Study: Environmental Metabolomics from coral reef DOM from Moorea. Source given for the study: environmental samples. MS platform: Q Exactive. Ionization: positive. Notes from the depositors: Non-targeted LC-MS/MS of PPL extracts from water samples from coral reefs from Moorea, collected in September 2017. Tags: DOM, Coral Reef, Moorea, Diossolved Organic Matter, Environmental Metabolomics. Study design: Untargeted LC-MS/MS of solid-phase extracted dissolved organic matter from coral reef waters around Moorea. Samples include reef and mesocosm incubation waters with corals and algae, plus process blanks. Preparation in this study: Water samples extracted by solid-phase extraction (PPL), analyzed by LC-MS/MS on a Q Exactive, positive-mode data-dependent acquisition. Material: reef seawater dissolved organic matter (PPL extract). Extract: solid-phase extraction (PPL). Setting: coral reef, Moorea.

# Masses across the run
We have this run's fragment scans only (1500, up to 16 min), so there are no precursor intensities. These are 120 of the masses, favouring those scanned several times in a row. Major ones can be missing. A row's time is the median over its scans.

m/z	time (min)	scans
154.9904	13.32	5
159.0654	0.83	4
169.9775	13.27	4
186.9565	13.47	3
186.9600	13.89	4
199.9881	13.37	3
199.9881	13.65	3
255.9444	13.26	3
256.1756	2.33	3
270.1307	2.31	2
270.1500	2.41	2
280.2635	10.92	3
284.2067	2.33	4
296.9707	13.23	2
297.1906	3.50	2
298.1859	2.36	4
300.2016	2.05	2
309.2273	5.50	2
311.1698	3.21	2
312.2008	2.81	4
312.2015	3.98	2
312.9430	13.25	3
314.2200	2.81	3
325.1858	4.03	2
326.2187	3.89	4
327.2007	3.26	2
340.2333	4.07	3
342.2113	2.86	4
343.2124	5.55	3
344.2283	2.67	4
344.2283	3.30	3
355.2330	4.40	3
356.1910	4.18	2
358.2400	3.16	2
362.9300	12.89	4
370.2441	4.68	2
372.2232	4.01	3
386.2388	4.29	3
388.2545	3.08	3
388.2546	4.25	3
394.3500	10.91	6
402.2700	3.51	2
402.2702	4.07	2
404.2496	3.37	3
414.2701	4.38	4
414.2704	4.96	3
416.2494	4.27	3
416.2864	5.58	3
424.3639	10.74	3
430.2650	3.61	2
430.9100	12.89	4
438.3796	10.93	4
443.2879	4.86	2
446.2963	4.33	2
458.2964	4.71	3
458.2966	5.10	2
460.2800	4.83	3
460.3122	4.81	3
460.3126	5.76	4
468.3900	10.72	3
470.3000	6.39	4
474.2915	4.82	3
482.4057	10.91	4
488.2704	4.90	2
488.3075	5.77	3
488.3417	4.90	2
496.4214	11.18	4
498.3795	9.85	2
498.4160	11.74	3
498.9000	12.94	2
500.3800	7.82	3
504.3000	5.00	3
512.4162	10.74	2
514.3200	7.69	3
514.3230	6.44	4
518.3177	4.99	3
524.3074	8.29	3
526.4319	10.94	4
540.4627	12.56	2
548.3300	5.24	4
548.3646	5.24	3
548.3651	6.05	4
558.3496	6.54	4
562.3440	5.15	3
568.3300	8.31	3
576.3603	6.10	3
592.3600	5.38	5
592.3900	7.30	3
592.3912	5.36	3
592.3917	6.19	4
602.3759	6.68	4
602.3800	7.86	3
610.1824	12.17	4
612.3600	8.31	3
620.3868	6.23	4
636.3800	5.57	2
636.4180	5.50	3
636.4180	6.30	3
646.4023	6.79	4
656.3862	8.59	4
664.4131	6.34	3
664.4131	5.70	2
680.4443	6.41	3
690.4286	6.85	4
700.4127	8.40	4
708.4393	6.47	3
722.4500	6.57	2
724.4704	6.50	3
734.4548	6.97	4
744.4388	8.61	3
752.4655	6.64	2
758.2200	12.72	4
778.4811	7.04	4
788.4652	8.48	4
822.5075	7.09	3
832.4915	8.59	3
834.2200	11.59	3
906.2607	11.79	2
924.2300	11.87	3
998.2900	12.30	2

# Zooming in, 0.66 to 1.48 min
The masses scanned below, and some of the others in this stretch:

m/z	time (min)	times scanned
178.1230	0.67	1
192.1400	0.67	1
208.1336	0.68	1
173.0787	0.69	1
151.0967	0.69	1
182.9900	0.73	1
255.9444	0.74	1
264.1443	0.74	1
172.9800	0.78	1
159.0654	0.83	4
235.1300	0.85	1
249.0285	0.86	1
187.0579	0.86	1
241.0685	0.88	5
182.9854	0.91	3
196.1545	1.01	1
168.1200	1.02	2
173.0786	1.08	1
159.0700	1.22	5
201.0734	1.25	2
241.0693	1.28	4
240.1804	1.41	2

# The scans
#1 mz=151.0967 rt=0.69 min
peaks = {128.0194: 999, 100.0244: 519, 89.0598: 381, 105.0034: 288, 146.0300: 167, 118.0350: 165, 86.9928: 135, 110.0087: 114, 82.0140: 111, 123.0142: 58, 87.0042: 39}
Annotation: The ion is C6H15O4+. Much of the strong signal is not assigned to this ion.

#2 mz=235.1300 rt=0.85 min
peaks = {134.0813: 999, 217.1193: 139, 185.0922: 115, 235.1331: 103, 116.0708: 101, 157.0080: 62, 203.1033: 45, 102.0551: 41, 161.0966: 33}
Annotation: Ion C9H19N2O5+, likely [M+H]+ of C9H18N2O5; structure open. Likely class: Carboxylic acids and derivatives.
Fragment ions: m/z 102.0551 C4H8NO2+; m/z 116.0708 C5H10NO2+; m/z 134.0813 C5H12NO3+; m/z 185.0922 C8H13N2O3+; m/z 203.1033 C8H15N2O4+ (CH4O lost); m/z 217.1193 C9H17N2O4+ (H2O lost)

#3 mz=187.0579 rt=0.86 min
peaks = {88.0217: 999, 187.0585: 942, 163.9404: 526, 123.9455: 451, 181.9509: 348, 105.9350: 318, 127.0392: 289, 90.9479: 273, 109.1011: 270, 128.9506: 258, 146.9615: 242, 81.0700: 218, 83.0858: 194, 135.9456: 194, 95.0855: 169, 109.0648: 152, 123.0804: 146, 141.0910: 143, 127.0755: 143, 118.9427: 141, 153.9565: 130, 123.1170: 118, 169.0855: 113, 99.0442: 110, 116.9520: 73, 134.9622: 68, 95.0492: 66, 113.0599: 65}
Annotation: Ion formula probably C6H12NaO5+. This scan alone may not settle the call. Much of the strong signal is not assigned to this ion.

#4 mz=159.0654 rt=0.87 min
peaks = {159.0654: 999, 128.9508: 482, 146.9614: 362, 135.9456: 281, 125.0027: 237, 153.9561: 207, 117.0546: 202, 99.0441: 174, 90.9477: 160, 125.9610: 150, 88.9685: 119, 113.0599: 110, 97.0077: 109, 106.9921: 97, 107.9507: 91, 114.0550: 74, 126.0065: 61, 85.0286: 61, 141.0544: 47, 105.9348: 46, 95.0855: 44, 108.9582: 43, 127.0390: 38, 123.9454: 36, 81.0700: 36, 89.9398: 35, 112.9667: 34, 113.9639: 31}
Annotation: The ion is C7H11O4+. Possibly formed in the source. Much of the strong signal is not assigned to this ion.

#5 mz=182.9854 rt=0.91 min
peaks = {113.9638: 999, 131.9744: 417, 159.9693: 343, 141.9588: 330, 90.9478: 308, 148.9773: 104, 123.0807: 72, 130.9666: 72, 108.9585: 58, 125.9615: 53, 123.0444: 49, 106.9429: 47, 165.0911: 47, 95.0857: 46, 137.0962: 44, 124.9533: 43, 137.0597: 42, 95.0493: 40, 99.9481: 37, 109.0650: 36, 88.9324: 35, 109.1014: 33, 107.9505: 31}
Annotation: Likely inorganic or metal-containing ion. This scan alone may not settle the call.

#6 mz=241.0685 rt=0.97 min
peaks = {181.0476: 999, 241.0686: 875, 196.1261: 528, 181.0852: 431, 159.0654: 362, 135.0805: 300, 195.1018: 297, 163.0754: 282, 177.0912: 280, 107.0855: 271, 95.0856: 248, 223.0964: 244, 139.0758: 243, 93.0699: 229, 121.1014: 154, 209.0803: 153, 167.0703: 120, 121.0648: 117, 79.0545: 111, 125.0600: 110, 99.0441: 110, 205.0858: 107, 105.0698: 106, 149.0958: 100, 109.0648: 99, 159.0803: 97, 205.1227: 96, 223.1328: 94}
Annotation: [M+Na]+ of C9H14O6; best candidate, uncertain: triacetin, CC(=O)OCC(COC(C)=O)OC(C)=O. This scan alone may not settle the call.
Candidates for C9H14O6 [M+Na]+, with the chance of each: triacetin, CC(=O)OCC(COC(C)=O)OC(C)=O: 0.52; something else: 0.48
Fragment ions: m/z 79.0545 C6H7+; m/z 93.0699 C7H9+; m/z 95.0856 C7H11+; m/z 99.0441 C5H7O2+; m/z 105.0698 C8H9+; m/z 109.0648 C7H9O+; m/z 121.0648 C8H9O+; m/z 125.0600 C7H9O2+; m/z 139.0758 C8H11O2+; m/z 159.0654 C7H11O4+ (C2H3NaO2 lost); m/z 167.0703 C9H11O3+; m/z 181.0476 C7H10NaO4+ (C2H4O2 lost); m/z 241.0686 C9H14NaO6+ precursor

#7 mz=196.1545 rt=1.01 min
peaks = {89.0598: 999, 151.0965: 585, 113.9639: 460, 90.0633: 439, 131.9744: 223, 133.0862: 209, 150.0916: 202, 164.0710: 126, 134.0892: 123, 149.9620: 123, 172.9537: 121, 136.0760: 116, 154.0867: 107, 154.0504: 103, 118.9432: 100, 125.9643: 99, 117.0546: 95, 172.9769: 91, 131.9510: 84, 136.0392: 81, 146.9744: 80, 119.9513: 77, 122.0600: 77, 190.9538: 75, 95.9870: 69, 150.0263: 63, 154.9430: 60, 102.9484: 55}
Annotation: Ion formula probably C8H22NO4+.

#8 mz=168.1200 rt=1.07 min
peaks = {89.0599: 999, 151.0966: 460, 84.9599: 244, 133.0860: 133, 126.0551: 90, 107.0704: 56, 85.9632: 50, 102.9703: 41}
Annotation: Formula: undetermined. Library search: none.

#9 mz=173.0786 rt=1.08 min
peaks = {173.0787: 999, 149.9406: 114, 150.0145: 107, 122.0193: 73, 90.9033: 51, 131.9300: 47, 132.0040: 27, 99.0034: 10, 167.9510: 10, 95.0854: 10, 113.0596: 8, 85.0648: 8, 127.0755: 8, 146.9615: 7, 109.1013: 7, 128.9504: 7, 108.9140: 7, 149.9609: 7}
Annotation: Ion formula probably C6H14NaO4+. This scan alone may not settle the call.

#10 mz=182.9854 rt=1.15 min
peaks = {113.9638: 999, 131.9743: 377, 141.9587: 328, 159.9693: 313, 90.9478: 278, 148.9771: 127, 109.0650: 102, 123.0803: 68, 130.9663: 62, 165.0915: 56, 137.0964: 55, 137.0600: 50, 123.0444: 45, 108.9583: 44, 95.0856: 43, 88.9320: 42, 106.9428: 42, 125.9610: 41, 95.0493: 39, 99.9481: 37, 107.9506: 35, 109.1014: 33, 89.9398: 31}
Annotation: Probably not a sample metabolite as such: iron adduct ion, FeC5H7N2O2+. This scan alone may not settle the call.

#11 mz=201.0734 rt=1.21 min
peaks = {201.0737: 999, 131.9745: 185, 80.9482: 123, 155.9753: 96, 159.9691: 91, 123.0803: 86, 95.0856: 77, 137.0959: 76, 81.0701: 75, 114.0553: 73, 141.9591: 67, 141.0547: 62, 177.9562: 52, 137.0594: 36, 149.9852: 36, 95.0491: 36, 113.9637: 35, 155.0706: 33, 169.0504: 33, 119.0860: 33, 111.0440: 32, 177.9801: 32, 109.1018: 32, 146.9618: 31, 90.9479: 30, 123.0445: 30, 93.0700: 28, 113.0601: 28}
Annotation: Ion formula probably C7H14NaO5+. This scan alone may not settle the call.

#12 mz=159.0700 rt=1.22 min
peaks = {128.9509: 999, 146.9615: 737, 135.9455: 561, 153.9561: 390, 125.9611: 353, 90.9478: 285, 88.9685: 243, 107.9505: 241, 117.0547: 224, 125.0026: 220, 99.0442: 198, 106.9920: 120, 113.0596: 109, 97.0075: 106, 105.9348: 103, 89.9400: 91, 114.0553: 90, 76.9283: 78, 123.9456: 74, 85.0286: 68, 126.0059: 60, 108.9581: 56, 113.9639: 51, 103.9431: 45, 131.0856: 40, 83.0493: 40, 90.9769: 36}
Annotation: Likely inorganic or metal-containing ion. This scan alone may not settle the call.

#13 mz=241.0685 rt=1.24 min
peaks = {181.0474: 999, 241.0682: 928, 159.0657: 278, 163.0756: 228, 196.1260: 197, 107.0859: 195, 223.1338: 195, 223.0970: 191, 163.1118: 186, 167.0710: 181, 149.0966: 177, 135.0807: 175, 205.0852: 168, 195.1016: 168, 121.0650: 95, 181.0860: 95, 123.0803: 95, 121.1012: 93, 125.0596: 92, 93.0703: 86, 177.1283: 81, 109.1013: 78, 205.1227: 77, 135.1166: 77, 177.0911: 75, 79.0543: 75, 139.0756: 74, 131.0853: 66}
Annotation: The ion is C9H14NaO6+. This scan alone may not settle the call.

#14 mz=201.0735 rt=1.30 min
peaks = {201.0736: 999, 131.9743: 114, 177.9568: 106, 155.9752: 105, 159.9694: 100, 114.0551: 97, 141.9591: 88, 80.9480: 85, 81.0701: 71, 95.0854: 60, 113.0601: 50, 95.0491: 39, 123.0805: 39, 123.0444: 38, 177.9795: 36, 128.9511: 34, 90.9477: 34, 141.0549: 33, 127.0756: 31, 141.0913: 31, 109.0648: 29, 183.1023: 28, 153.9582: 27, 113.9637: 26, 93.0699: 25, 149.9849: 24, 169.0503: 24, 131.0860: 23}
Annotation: Ion formula probably C7H14NaO5+. This scan alone may not settle the call.

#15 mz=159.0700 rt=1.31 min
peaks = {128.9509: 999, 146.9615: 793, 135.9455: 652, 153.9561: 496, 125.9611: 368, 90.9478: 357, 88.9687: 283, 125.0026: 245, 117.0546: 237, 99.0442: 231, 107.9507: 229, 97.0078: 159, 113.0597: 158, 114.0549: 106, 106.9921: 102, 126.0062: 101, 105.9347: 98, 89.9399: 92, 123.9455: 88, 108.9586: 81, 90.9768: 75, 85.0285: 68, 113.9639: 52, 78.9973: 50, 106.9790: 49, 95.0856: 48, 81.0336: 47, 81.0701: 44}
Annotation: Likely inorganic or metal-containing ion. This scan alone may not settle the call.

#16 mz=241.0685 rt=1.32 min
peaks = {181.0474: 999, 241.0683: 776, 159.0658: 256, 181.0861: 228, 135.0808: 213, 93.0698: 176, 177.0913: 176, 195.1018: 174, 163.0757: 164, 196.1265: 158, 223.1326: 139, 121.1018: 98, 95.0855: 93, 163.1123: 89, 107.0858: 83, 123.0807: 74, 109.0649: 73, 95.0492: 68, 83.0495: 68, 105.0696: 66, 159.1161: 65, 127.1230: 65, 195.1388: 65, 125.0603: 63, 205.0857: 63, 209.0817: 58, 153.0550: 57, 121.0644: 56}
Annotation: Tentatively triacetin, CC(=O)OCC(COC(C)=O)OC(C)=O or a related isomer (C9H14O6, [M+Na]+).
Fragment ions: m/z 83.0495 C5H7O+; m/z 93.0698 C7H9+; m/z 95.0492 C6H7O+; m/z 95.0855 C7H11+; m/z 105.0696 C8H9+; m/z 109.0649 C7H9O+; m/z 121.0644 C8H9O+; m/z 123.0807 C8H11O+; m/z 125.0603 C7H9O2+; m/z 153.0550 C8H9O3+; m/z 159.0658 C7H11O4+ (C2H3NaO2 lost); m/z 181.0474 C7H10NaO4+ (C2H4O2 lost); m/z 241.0683 C9H14NaO6+ precursor

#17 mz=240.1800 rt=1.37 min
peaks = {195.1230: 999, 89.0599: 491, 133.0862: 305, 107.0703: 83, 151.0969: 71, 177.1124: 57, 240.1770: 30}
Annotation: Likely 3,6,9,12-Tetraoxatetradecan-1-ol, CCOCCOCCOCCOCCO (C10H22O5, [M+NH4]+). Likely class: Organooxygen compounds.
Candidates for C10H22O5 [M+NH4]+, with the chance of each: 3,6,9,12-Tetraoxatetradecan-1-ol, CCOCCOCCOCCOCCO: 0.73; something else: 0.27
Fragment ions: m/z 89.0599 C4H9O2+; m/z 107.0703 C4H11O3+; m/z 151.0969 C6H15O4+ (C4H11NO lost); m/z 195.1230 C8H19O5+ (C2H7N lost)

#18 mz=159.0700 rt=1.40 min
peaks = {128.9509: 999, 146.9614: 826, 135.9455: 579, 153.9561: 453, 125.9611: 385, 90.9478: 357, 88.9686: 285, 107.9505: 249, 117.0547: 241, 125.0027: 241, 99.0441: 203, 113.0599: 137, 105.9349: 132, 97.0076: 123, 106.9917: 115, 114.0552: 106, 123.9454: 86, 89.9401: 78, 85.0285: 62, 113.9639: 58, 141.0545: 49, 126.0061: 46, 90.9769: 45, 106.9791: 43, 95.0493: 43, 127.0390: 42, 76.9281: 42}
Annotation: Likely inorganic or metal-containing ion. This scan alone may not settle the call.

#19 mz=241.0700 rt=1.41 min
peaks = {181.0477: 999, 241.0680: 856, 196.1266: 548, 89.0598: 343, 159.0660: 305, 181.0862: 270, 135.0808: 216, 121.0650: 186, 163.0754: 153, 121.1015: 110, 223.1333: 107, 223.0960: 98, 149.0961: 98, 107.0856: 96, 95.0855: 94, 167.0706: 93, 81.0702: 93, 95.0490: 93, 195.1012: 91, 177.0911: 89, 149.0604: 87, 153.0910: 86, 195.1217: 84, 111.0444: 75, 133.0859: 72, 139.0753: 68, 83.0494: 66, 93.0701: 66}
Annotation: Ion C9H14NaO6+, likely [M+Na]+ of C9H14O6; structure open.
Fragment ions: m/z 81.0702 C6H9+; m/z 83.0494 C5H7O+; m/z 89.0598 C4H9O2+; m/z 93.0701 C7H9+; m/z 95.0490 C6H7O+; m/z 95.0855 C7H11+; m/z 111.0444 C6H7O2+; m/z 121.0650 C8H9O+; m/z 139.0753 C8H11O2+; m/z 149.0604 C9H9O2+; m/z 159.0660 C7H11O4+ (C2H3NaO2 lost); m/z 167.0706 C9H11O3+; m/z 181.0477 C7H10NaO4+ (C2H4O2 lost); m/z 241.0680 C9H14NaO6+ precursor

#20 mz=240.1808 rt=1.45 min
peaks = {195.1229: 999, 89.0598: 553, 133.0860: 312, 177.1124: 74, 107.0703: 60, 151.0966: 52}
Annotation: Likely 3,6,9,12-Tetraoxatetradecan-1-ol, CCOCCOCCOCCOCCO (C10H22O5, [M+NH4]+). Likely class: Organooxygen compounds.
Candidates for C10H22O5 [M+NH4]+, with the chance of each: 3,6,9,12-Tetraoxatetradecan-1-ol, CCOCCOCCOCCOCCO: 0.73; something else: 0.27
Fragment ions: m/z 89.0598 C4H9O2+; m/z 107.0703 C4H11O3+; m/z 151.0966 C6H15O4+ (C4H11NO lost); m/z 195.1229 C8H19O5+ (C2H7N lost)

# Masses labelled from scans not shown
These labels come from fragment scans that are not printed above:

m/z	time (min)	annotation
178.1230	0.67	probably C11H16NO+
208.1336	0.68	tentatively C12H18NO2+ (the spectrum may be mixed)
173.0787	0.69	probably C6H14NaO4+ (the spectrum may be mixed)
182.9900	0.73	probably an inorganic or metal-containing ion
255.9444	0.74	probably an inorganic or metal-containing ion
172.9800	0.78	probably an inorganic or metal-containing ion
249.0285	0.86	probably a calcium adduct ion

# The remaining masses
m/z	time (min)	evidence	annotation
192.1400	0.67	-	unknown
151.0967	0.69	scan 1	probably C6H15O4+ (the spectrum may be mixed)
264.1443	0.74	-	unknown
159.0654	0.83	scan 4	probably C7H11O4+ (the spectrum may be mixed)
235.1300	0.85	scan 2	probably C9H18N2O5 [M+H]+
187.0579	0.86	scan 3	tentatively C6H12NaO5+ (the spectrum may be mixed)
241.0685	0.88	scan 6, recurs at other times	tentatively triacetin, C9H14O6 [M+Na]+ (perhaps background, or a peak's tail)
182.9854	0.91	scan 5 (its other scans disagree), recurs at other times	probably an inorganic or metal-containing ion (perhaps background, or a peak's tail)
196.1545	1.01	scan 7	tentatively C8H22NO4+
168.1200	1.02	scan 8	unknown
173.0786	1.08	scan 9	tentatively C6H14NaO4+
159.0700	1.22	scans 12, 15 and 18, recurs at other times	probably an inorganic or metal-containing ion (perhaps background, or a peak's tail)
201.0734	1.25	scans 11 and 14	tentatively C7H14NaO5+
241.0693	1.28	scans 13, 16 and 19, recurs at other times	tentatively triacetin or an isomer, C9H14O6 [M+Na]+ (perhaps background, or a peak's tail)
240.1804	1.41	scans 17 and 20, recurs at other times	likely 3,6,9,12-Tetraoxatetradecan-1-ol, C10H22O5 [M+NH4]+, usually a lab contaminant (perhaps background, or a peak's tail)